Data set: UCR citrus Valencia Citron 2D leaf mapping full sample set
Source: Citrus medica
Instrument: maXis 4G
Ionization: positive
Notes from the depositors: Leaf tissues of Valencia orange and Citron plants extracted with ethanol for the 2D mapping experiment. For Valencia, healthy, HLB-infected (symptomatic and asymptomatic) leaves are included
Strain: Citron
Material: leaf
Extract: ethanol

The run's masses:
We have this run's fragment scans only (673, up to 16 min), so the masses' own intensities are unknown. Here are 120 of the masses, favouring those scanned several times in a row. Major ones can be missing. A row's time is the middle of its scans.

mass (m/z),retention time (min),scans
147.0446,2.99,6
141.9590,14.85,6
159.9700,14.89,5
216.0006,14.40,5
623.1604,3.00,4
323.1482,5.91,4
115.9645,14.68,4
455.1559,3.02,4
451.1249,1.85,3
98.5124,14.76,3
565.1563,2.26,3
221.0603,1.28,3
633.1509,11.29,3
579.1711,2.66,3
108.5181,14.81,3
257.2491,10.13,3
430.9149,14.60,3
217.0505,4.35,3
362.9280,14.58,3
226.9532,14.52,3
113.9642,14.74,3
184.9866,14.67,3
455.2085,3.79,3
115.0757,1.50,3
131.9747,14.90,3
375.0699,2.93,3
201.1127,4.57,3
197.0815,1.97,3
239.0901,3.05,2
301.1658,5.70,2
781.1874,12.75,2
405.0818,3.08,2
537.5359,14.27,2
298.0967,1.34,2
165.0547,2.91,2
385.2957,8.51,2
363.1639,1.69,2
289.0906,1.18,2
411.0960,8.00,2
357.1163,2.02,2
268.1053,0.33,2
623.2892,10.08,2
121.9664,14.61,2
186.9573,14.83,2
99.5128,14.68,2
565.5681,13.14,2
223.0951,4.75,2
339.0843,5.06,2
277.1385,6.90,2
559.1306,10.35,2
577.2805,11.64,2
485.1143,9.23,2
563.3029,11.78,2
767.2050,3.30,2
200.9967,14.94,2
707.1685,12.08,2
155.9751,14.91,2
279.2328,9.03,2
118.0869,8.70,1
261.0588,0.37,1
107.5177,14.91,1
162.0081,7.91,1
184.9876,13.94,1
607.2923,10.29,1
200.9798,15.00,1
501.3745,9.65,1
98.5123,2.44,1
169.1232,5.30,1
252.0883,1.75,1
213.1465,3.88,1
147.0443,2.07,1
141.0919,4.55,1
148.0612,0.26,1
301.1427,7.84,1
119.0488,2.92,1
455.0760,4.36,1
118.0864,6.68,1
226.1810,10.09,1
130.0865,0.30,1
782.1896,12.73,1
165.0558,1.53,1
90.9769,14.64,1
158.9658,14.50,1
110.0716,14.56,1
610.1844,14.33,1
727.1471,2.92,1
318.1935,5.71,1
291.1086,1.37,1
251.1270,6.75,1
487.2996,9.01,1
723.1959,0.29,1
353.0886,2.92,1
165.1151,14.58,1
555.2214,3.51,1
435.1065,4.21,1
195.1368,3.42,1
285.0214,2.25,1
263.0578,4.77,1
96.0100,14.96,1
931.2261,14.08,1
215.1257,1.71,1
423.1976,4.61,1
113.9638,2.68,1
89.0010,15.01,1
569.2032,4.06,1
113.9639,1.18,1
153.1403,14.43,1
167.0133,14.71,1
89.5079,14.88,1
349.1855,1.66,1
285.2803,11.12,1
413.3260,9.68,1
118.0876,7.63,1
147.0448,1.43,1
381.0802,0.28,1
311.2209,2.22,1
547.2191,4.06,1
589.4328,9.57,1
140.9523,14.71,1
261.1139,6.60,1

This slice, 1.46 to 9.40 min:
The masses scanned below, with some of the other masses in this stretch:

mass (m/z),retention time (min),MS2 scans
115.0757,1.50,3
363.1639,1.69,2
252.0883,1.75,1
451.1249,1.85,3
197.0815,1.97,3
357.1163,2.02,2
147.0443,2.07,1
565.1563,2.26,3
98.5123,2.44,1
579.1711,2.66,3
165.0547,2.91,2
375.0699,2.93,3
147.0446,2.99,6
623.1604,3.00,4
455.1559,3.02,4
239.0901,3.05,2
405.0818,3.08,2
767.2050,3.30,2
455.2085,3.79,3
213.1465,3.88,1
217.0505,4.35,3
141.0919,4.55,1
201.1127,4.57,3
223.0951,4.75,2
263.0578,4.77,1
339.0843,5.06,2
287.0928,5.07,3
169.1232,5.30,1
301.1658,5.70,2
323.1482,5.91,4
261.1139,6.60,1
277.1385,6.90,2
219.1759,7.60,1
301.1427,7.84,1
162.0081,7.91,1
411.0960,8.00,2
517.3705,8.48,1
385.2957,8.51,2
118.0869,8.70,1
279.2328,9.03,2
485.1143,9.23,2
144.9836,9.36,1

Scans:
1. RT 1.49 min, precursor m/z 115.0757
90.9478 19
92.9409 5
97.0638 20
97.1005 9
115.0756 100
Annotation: Ion C6H11O2+, likely [M+H]+ of C6H10O2; structure open.

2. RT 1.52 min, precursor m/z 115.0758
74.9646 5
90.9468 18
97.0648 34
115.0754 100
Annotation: Ion formula probably C6H11O2+. (p = 0.52).
Structure candidates for C6H10O2 [M+H]+, most likely first:
- 0.10 Gamma-Caprolactone, CCC1CCC(=O)O1
- 0.90 not listed
Peak assignments:
- m/z 97.0648 C6H9O+ (loss of H2O)
- m/z 115.0754 precursor

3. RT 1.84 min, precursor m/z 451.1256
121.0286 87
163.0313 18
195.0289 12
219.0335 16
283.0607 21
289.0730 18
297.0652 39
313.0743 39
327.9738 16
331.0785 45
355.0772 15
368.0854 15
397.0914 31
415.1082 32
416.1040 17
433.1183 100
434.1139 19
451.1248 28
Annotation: Ion C21H23O11+, likely [M+H]+ of C21H22O11; structure open.

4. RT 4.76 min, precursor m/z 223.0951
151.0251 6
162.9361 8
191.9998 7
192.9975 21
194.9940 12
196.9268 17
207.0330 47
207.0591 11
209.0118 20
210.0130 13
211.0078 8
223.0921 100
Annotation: Reads as siloxane background ion. This scan alone may not settle the call. (p = 0.93)

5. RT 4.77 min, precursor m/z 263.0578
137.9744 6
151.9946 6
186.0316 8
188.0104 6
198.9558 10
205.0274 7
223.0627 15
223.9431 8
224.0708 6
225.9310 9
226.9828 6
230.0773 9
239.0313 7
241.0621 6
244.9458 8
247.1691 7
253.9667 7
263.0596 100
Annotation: Reads as siloxane background ion. This scan alone may not settle the call. (p = 0.93)

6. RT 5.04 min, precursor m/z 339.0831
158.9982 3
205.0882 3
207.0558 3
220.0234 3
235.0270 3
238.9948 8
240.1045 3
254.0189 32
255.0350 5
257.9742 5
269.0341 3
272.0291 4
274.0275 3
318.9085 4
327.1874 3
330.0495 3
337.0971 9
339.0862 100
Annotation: Formula candidates: C15H19N2O3S2+ 0.15. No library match.

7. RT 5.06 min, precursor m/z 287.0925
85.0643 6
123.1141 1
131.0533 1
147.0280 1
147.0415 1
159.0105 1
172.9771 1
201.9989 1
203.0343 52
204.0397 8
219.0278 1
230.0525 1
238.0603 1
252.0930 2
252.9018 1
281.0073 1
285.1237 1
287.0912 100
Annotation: Likely Oxypeucedanin, CC1(C)OC1COc1c2ccoc2cc2oc(=O)ccc12 (C16H14O5, [M+H]+). (p = 0.84). Likely class: Coumarins and derivatives.
Structure candidates for C16H14O5 [M+H]+, most likely first:
- 0.84 Oxypeucedanin, CC1(C)OC1COc1c2ccoc2cc2oc(=O)ccc12
- 0.03 Pabulenol, C=C(C)C(O)COc1c2ccoc2cc2oc(=O)ccc12
- 0.13 not listed
Peak assignments:
- m/z 85.0643 C5H9O+ (piece *CC1OC1(C)C)
- m/z 203.0343 C11H7O4+ (piece *Oc1c2ccoc2cc2oc(=O)ccc12)
- m/z 287.0912 precursor

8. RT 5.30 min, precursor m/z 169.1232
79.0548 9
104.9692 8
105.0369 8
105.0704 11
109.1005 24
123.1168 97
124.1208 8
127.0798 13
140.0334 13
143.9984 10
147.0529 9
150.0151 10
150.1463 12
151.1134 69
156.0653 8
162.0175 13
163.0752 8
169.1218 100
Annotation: Ion C10H17O2+, likely [M+H]+ of C10H16O2; structure open.

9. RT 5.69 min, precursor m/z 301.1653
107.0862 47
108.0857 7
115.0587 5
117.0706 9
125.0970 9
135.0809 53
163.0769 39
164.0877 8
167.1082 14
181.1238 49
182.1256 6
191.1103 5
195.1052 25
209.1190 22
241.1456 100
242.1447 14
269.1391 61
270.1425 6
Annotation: Composition C15H25O6+; not identified further. This scan alone may not settle the call.

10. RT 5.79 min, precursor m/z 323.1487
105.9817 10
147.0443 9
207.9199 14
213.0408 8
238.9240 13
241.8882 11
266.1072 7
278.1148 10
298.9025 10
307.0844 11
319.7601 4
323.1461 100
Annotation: Ion formula probably C15H24NaO6+. Another ion of the same compound would help confirm this.

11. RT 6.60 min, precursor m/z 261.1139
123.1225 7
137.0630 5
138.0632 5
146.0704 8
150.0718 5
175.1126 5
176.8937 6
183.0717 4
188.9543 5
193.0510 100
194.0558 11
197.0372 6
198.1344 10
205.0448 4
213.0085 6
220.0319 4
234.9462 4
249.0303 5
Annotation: Composition C15H17O4+; not identified further. This scan alone may not settle the call.

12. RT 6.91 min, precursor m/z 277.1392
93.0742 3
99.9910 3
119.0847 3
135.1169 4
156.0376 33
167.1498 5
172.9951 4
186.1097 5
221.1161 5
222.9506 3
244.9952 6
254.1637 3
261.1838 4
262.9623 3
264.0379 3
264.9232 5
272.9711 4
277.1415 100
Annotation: Formula: undetermined. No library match.

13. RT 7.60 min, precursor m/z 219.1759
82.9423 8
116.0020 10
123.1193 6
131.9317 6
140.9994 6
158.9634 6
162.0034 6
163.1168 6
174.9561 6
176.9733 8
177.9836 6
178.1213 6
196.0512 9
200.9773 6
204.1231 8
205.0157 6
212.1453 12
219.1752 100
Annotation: Ion formula probably C15H23O+. This scan alone may not settle the call.

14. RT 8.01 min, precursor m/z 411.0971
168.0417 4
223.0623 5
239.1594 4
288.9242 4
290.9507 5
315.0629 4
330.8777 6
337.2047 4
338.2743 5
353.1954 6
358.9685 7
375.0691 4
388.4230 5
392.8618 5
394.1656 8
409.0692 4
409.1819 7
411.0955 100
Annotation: Ion formula probably C22H16N2NaO5+. This scan alone may not settle the call.

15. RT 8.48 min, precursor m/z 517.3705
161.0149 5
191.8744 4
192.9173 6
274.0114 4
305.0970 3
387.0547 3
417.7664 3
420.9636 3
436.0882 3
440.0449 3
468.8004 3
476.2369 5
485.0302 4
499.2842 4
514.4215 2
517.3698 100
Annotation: Composition C26H54NaO8+; not identified further. Another ion of the same compound would help confirm this.

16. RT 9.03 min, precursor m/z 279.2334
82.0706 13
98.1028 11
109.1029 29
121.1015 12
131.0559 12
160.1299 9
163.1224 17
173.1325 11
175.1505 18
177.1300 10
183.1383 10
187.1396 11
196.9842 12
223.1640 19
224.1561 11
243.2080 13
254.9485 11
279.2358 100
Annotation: Formula: undetermined. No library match.

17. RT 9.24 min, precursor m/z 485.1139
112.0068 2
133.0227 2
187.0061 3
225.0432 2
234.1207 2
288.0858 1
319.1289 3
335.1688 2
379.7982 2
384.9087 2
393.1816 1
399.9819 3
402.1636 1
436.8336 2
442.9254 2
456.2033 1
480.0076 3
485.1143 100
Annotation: Ion formula probably C23H21F3N2NaO3S+. Another ion of the same compound would help confirm this.

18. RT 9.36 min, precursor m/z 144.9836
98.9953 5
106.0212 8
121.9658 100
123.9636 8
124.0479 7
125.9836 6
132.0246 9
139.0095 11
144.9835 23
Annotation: Ion formula probably C5H2N2NaS+. This scan alone may not settle the call. Much of the strong signal is not assigned to this ion.

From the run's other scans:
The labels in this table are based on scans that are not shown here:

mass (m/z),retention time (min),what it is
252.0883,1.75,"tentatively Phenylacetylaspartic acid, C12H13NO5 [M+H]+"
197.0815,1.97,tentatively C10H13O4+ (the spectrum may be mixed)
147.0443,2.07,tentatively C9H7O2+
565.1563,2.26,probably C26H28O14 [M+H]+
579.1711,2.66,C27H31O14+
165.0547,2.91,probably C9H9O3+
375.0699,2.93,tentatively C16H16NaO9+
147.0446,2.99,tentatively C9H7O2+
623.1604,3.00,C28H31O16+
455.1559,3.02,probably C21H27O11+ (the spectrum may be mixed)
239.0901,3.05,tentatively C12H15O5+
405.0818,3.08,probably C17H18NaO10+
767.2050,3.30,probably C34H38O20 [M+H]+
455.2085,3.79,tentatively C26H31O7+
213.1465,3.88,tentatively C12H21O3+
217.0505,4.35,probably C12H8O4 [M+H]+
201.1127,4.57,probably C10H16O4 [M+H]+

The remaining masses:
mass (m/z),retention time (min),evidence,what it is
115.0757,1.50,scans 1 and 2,probably C6H10O2 [M+H]+
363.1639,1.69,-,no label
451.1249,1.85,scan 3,probably C21H22O11 [M+H]+
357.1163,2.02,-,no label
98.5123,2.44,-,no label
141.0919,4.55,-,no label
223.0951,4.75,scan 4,probably a siloxane background ion
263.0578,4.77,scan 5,probably a siloxane background ion
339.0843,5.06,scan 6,no label
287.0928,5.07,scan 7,"likely Oxypeucedanin, C16H14O5 [M+H]+"
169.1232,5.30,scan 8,probably C10H16O2 [M+H]+
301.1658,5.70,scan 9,probably C15H25O6+
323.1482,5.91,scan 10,tentatively C15H24NaO6+
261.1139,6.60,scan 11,probably C15H17O4+
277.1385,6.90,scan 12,no label
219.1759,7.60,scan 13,tentatively C15H23O+
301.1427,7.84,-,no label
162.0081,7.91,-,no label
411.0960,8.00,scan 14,tentatively C22H16N2NaO5+
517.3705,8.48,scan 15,probably C26H54NaO8+
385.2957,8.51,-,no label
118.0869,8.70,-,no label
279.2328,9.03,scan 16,no label
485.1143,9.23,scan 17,tentatively C23H21F3N2NaO3S+
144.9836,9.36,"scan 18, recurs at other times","tentatively C5H2N2NaS+ (the spectrum may be mixed) (perhaps background, or a peak's tail)"